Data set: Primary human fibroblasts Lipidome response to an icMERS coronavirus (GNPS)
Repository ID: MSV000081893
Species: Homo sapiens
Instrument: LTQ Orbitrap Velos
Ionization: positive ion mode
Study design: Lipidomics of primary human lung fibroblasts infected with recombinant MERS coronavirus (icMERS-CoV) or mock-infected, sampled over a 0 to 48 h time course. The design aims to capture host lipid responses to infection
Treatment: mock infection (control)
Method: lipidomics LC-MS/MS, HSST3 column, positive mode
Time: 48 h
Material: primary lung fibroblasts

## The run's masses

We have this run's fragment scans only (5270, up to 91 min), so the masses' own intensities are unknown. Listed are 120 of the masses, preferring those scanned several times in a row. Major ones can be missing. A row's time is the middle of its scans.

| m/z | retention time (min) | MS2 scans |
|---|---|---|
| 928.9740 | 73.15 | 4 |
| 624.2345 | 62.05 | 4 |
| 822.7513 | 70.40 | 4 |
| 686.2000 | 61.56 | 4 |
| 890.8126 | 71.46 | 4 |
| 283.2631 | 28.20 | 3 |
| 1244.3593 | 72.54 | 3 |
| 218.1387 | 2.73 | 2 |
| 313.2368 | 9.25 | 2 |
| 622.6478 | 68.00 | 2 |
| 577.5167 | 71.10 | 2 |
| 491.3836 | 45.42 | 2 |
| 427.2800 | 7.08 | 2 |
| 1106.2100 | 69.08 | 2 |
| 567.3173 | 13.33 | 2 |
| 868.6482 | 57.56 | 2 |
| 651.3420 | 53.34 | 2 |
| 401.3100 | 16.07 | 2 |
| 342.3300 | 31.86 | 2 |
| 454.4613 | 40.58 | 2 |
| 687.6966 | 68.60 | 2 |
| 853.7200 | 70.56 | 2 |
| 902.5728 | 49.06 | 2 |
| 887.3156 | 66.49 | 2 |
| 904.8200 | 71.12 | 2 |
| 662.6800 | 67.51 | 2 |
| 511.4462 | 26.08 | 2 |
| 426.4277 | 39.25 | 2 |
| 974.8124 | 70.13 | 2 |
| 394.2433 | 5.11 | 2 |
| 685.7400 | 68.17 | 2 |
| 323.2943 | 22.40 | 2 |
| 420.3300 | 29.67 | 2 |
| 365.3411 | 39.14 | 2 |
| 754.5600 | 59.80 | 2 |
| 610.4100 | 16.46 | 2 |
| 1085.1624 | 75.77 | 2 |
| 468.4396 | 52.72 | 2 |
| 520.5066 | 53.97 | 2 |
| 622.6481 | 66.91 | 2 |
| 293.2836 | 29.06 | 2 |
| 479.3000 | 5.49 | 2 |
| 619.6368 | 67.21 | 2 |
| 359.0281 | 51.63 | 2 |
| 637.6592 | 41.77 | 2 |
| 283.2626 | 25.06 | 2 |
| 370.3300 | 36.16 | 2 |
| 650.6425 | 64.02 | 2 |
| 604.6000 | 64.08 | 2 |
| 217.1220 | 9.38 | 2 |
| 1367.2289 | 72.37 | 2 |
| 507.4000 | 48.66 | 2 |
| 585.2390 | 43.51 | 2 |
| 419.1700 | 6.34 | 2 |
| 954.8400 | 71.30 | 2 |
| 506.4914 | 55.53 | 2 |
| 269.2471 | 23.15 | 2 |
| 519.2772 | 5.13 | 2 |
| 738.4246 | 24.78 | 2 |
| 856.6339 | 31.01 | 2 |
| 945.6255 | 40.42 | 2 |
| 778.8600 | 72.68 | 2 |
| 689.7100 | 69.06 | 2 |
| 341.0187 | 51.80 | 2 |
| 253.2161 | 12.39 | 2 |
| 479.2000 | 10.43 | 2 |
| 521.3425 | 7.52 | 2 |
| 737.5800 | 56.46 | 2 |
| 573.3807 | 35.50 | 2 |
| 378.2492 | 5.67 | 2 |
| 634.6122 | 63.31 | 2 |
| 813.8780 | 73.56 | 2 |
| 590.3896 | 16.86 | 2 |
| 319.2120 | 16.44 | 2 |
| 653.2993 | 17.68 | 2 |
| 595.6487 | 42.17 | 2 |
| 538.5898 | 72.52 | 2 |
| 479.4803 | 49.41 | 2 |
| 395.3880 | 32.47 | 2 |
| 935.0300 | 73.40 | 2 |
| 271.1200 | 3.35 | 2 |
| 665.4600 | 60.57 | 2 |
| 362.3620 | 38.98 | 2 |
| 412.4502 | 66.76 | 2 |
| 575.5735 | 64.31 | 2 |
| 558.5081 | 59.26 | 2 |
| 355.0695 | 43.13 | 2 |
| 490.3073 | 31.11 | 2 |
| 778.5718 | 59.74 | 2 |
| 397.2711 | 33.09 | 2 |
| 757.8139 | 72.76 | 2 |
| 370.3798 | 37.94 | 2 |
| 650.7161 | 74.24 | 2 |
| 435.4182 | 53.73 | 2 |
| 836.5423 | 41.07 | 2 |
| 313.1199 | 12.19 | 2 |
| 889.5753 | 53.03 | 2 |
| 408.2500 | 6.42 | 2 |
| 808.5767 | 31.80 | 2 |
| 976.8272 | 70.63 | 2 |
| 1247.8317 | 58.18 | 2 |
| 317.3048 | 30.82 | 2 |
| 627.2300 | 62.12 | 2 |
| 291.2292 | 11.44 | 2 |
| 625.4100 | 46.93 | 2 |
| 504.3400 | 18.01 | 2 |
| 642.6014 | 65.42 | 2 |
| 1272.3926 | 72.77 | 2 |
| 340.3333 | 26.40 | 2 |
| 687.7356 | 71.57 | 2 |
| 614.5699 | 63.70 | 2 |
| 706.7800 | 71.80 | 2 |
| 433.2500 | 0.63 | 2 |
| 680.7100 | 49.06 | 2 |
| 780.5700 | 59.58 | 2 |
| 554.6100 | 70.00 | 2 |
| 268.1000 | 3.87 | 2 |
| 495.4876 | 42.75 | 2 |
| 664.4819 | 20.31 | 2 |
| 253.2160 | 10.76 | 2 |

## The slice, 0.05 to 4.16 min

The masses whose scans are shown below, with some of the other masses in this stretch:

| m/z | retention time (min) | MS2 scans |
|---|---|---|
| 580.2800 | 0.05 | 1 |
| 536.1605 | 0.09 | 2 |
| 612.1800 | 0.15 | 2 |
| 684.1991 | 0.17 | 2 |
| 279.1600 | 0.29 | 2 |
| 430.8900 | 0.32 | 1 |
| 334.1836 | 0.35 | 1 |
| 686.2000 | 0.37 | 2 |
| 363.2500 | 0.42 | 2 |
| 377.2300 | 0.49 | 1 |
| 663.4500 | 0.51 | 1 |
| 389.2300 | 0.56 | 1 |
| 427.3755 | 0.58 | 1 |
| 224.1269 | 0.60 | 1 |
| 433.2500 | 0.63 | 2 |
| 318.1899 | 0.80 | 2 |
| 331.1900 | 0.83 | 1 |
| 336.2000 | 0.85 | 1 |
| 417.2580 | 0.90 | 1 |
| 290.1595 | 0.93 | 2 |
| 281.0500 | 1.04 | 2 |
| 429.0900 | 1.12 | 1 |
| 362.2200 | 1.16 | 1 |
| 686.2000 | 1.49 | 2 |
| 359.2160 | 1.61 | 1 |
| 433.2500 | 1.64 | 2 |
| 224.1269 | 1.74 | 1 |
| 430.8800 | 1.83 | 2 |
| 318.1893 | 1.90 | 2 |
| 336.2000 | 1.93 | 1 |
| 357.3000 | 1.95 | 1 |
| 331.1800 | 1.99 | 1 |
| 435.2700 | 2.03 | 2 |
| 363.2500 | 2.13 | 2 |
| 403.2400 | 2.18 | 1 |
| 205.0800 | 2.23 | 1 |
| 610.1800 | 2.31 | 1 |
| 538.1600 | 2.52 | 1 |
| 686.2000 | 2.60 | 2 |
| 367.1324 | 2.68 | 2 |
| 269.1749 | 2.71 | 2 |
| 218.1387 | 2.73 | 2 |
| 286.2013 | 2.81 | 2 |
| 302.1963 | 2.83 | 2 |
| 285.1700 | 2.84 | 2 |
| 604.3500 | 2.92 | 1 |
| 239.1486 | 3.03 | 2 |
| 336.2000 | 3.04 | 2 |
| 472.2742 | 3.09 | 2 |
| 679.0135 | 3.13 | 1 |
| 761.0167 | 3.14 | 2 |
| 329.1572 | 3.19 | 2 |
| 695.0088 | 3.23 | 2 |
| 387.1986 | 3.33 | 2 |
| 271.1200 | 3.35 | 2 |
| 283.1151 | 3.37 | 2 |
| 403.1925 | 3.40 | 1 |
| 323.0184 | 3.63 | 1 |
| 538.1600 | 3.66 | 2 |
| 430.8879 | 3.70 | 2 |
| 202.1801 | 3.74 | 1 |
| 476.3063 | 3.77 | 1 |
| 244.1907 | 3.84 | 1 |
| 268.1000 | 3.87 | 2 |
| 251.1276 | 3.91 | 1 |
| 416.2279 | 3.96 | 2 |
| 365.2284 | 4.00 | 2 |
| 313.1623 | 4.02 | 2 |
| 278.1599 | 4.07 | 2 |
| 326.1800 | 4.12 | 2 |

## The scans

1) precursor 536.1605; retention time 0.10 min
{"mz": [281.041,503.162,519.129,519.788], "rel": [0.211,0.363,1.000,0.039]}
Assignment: Likely siloxane background ion. This scan alone may not settle the call.

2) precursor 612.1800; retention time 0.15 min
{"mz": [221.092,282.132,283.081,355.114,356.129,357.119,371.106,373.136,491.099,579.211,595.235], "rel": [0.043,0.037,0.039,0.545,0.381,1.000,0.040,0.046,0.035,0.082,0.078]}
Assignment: Likely siloxane background ion. This scan alone may not settle the call.

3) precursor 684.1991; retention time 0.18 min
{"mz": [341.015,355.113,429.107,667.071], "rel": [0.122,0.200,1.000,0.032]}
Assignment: Likely siloxane background ion. This scan alone may not settle the call.

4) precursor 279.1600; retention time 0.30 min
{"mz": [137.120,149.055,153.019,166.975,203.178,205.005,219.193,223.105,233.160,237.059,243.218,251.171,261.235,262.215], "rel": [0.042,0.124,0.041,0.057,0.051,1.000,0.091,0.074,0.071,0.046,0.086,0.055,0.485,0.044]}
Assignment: Ion formula probably C16H23O4+. This scan alone may not settle the call. Some main peaks are unassigned, so the spectrum may be mixed.

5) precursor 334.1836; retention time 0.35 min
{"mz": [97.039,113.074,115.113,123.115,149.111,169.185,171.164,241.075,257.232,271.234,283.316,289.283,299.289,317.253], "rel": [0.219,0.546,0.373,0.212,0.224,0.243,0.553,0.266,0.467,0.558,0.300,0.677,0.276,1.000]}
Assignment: Low-mass fragments fit 97.039 C4H5N2O+. No confident formula. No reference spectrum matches.

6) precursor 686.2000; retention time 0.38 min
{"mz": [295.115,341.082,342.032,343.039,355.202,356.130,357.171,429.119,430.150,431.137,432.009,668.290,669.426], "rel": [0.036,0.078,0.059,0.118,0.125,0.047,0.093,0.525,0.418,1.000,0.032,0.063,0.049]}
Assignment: Likely siloxane background ion. This scan alone may not settle the call.

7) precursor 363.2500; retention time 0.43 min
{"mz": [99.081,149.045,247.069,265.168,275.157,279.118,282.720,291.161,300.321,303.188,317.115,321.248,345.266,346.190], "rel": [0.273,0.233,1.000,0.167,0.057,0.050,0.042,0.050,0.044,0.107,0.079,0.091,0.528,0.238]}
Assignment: Ion formula probably C22H35O4+. This scan alone may not settle the call. Some main peaks are unassigned, so the spectrum may be mixed.

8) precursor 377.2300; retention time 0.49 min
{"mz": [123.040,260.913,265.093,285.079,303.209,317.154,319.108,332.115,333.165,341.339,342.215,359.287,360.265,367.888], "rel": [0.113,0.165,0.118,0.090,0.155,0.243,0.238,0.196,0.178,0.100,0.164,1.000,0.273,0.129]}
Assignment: Ion formula probably C20H34NaO5+. This scan alone may not settle the call. Some main peaks are unassigned, so the spectrum may be mixed.

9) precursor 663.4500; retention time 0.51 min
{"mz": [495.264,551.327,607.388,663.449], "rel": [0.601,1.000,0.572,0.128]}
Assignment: Likely Tris(2,4-di-tert-butylphenyl)phosphate, CC(C)(C)c1ccc(OP(=O)(Oc2ccc(C(C)(C)C)cc2C(C)(C)C)Oc2ccc(C(C)(C)C)cc2C(C)(C)C)c(C(C)(C)C)c1 (C42H63O4P, [M+H]+).
Chance of each structure for C42H63O4P [M+H]+:
- Tris(2,4-di-tert-butylphenyl)phosphate, CC(C)(C)c1ccc(OP(=O)(Oc2ccc(C(C)(C)C)cc2C(C)(C)C)Oc2ccc(C(C)(C)C)cc2C(C)(C)C)c(C(C)(C)C)c1 0.77
- other 0.23
Peak assignments:
- 495.264: C30H40O4P+
- 551.327: C34H48O4P+
- 607.388: C38H56O4P+ (C4H8 lost)
- 663.449: C42H64O4P+ precursor

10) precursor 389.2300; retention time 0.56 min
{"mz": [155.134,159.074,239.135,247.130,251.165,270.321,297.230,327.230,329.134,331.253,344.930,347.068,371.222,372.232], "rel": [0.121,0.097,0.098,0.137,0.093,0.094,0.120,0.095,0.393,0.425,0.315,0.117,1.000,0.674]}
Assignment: Ion formula probably C23H33O5+.
Peak assignments:
- 251.165: C15H23O3+
- 327.230: C22H31O2+ (CH2O3 lost)
- 371.222: C23H31O4+ (H2O lost)

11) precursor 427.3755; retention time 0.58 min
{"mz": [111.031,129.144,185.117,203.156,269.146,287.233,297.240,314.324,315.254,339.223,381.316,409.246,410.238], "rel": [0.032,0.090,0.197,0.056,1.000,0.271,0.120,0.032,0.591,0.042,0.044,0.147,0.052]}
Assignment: Ion formula probably C26H51O4+. This scan alone may not settle the call. Some main peaks are unassigned, so the spectrum may be mixed.

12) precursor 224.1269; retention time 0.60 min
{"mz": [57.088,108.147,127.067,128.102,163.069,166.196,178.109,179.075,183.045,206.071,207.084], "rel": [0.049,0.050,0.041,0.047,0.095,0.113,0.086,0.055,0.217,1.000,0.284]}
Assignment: Ion formula probably C12H18NO3+. This scan alone may not settle the call. Some main peaks are unassigned, so the spectrum may be mixed.

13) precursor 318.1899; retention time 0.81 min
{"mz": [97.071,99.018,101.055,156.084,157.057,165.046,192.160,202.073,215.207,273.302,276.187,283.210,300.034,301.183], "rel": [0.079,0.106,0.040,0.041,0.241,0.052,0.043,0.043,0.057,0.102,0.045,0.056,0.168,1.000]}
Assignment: Ion formula C15H28NO6+; adduct and structure open. This scan alone may not settle the call. Some main peaks are unassigned, so the spectrum may be mixed.

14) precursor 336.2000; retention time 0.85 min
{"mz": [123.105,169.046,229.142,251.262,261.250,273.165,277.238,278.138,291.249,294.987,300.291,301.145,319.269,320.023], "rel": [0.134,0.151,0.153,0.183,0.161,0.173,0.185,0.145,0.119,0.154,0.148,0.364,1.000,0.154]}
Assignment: Ion formula probably C15H30NO7+. Another ion of the same compound would help confirm this. Some main peaks are unassigned, so the spectrum may be mixed.

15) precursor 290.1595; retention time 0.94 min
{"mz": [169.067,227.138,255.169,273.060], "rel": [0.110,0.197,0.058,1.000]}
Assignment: Ion formula C13H24NO6+; adduct and structure open. This scan alone may not settle the call. Some main peaks are unassigned, so the spectrum may be mixed.

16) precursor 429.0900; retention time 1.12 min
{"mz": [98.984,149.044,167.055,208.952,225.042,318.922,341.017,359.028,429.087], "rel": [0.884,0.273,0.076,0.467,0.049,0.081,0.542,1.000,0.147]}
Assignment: Likely siloxane background ion.

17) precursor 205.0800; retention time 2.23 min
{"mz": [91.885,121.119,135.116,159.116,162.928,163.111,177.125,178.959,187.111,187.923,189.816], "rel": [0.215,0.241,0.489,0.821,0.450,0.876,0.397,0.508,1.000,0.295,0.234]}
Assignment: No confident formula. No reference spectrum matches.

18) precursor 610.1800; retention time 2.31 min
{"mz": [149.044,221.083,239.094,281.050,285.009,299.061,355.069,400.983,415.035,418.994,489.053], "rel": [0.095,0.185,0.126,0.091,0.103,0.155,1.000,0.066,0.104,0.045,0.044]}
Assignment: Likely siloxane background ion. This scan alone may not settle the call.

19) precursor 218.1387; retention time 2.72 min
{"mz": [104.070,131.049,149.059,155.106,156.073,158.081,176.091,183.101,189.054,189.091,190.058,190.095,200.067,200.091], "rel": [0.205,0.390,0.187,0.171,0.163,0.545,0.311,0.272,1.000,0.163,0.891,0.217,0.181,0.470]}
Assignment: Ion formula probably C10H20NO4+.

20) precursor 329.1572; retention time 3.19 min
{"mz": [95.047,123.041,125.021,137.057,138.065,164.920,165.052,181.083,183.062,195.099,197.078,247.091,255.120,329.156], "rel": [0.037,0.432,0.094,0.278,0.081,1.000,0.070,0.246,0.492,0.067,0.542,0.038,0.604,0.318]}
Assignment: Ion C14H26NaO7+, likely [M+Na]+ of C14H26O7; structure open.
Peak assignments:
- 123.041: C5H8NaO2+
- 125.021: C4H6NaO3+
- 137.057: C6H10NaO2+
- 165.052: C7H10NaO3+
- 181.083: C8H14NaO3+
- 183.062: C7H12NaO4+
- 195.099: C9H16NaO3+
- 197.078: C8H14NaO4+
- 255.120: C11H20NaO5+ (C3H6O2 lost)
- 329.156: C14H26NaO7+ precursor

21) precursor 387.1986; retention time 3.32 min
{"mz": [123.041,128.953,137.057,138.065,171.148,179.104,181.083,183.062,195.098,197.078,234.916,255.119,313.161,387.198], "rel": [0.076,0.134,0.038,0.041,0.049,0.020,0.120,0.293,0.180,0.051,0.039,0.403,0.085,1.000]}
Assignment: Ion C17H32NaO8+, likely [M+Na]+ of C17H32O8; structure open.
Peak assignments:
- 123.041: C5H8NaO2+
- 137.057: C6H10NaO2+
- 179.104: C9H16NaO2+
- 181.083: C8H14NaO3+
- 183.062: C7H12NaO4+
- 195.098: C9H16NaO3+
- 197.078: C8H14NaO4+
- 255.119: C11H20NaO5+
- 313.161: C14H26NaO6+ (C3H6O2 lost)
- 387.198: C17H32NaO8+ precursor

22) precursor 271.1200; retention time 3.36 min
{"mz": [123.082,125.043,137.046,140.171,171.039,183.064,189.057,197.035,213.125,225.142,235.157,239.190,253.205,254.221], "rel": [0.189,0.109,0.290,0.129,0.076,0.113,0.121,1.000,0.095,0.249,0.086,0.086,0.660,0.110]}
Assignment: Ion formula probably C13H20ClN2O2+.

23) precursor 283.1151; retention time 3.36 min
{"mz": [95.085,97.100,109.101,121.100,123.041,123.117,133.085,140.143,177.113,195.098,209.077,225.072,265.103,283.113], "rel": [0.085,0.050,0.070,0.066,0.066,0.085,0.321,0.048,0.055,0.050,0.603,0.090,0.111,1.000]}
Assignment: Ion C12H20NaO6+, likely [M+Na]+ of C12H20O6; structure open.
Chance of each structure for C12H20O6 [M+Na]+:
- 1,2,3-tripropanoylglycerol, CCC(=O)OCC(COC(=O)CC)OC(=O)CC 0.04
- CC1(C)OCC(C2OC3OC(C)(C)OC3C2O)O1 0.04
- CC1(C)OCC(C2OC(O)C3OC(C)(C)OC32)O1 0.03
- other 0.89
Peak assignments:
- 95.085: C7H11+
- 97.100: C7H13+
- 109.101: C8H13+
- 121.100: C9H13+
- 123.041: C5H8NaO2+
- 123.117: C9H15+
- 133.085: C6H13O3+
- 177.113: C8H17O4+
- 195.098: C9H16NaO3+ (C3H4O3 lost)
- 209.077: C9H14NaO4+ (C3H6O2 lost)
- 225.072: C9H14NaO5+ (C3H6O lost)
- 265.103: C12H18NaO5+ (H2O lost)
- 283.113: C12H20NaO6+ precursor

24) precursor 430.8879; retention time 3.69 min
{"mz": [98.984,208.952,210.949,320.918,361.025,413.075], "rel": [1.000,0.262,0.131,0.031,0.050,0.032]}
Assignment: Likely inorganic or metal-containing ion.

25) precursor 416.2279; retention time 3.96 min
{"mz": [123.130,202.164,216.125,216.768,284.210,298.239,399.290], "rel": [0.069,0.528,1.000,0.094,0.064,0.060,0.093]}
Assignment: Ion formula C20H34NO8+; adduct and structure open. This scan alone may not settle the call.

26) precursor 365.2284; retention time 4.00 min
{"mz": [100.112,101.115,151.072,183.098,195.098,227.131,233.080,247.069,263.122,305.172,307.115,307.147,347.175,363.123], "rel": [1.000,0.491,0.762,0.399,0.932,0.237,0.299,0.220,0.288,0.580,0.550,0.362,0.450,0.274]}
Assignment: Low-mass fragments fit 100.112 C6H14N+. Ranked ion formulas (unconfirmed): C16H33N2O7+ 0.10. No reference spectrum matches.

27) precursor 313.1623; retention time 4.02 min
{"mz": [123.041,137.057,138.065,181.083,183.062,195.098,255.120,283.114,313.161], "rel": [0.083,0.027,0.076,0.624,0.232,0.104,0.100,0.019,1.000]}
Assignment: Ion C14H26NaO6+, likely [M+Na]+ of C14H26O6; structure open.
Peak assignments:
- 123.041: C5H8NaO2+
- 137.057: C6H10NaO2+
- 181.083: C8H14NaO3+
- 183.062: C7H12NaO4+
- 195.098: C9H16NaO3+
- 255.120: C11H20NaO5+ (C3H6O lost)
- 313.161: C14H26NaO6+ precursor

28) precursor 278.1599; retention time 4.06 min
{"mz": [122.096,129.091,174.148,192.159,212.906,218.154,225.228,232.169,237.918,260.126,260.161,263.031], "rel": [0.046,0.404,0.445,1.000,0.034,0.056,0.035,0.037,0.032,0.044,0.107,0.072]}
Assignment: Mass differences fit C3H2O3 to 192.159. Ranked ion formulas (unconfirmed): C12H24NO6+ 0.24. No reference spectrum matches.

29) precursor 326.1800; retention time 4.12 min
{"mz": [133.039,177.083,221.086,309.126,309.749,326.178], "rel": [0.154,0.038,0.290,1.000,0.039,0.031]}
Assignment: Ion formula C13H28NO8+; adduct and structure open. This scan alone may not settle the call. Some main peaks are unassigned, so the spectrum may be mixed.

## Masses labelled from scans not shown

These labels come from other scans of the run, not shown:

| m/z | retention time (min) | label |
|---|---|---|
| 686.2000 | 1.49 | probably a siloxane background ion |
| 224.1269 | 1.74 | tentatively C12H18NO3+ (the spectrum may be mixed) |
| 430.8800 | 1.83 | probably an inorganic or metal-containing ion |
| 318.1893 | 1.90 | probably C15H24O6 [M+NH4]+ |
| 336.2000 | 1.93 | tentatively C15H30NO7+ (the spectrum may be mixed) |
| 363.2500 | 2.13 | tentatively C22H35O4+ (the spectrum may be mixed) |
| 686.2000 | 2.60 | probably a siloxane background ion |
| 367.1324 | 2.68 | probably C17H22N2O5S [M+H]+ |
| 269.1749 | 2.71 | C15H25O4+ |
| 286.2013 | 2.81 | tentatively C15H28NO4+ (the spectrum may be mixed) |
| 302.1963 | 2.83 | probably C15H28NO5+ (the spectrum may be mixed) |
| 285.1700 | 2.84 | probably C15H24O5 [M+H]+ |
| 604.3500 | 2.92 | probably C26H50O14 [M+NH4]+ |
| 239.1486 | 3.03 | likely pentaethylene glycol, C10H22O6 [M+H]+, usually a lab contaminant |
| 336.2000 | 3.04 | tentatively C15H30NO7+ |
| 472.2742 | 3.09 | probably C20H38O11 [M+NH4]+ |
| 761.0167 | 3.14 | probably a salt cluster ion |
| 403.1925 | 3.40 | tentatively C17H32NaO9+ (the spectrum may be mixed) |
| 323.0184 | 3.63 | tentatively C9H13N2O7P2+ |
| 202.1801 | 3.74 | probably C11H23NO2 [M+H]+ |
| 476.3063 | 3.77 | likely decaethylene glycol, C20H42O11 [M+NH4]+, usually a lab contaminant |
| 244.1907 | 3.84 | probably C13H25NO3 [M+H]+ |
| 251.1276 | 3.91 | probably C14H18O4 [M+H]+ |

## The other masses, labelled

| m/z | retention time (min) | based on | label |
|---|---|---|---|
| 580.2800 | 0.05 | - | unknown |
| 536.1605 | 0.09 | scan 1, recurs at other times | probably a siloxane background ion (perhaps background, or a peak's tail) |
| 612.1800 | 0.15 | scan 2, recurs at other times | probably a siloxane background ion (perhaps background, or a peak's tail) |
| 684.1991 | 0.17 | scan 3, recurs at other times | probably a siloxane background ion (perhaps background, or a peak's tail) |
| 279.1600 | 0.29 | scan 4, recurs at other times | tentatively C16H23O4+ (the spectrum may be mixed) (perhaps background, or a peak's tail) |
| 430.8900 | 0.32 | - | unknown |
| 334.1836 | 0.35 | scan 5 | unknown |
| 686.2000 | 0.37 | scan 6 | probably a siloxane background ion |
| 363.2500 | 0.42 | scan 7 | tentatively C22H35O4+ (the spectrum may be mixed) |
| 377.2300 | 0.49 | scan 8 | tentatively C20H34NaO5+ (the spectrum may be mixed) |
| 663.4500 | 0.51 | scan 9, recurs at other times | likely Tris(2,4-di-tert-butylphenyl)phosphate, C42H63O4P [M+H]+, usually a lab contaminant (perhaps background, or a peak's tail) |
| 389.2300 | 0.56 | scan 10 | tentatively C23H33O5+ |
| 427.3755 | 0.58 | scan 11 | tentatively C26H51O4+ (the spectrum may be mixed) |
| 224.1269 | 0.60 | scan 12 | tentatively C12H18NO3+ (the spectrum may be mixed) |
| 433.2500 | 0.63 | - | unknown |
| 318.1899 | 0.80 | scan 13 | probably C15H28NO6+ (the spectrum may be mixed) |
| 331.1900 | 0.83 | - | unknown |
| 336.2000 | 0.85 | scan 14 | tentatively C15H30NO7+ (the spectrum may be mixed) |
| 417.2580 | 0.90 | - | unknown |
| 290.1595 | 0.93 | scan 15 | probably C13H24NO6+ (the spectrum may be mixed) |
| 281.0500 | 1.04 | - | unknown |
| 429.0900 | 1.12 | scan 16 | probably a siloxane background ion |
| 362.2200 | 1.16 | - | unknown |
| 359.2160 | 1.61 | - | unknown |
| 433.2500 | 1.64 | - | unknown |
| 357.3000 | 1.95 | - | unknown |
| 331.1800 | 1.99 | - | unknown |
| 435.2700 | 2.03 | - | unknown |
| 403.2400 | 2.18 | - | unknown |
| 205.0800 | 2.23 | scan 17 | unknown |
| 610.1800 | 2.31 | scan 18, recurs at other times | probably a siloxane background ion (perhaps background, or a peak's tail) |
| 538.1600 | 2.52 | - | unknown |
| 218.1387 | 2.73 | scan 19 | tentatively C10H20NO4+ |
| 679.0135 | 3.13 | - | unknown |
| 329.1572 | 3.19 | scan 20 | probably C14H26O7 [M+Na]+ |
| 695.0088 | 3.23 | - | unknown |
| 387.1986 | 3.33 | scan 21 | probably C17H32O8 [M+Na]+ |
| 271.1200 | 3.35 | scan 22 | tentatively C13H20ClN2O2+ |
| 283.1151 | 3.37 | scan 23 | probably C12H20O6 [M+Na]+ |
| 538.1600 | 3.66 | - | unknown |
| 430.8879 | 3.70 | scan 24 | probably an inorganic or metal-containing ion |
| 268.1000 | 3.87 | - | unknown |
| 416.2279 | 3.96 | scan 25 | probably C20H34NO8+ |
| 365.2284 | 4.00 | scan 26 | unknown |
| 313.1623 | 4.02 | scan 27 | probably C14H26O6 [M+Na]+ |
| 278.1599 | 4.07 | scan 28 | unknown |
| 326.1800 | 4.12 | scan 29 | probably C13H28NO8+ (the spectrum may be mixed) |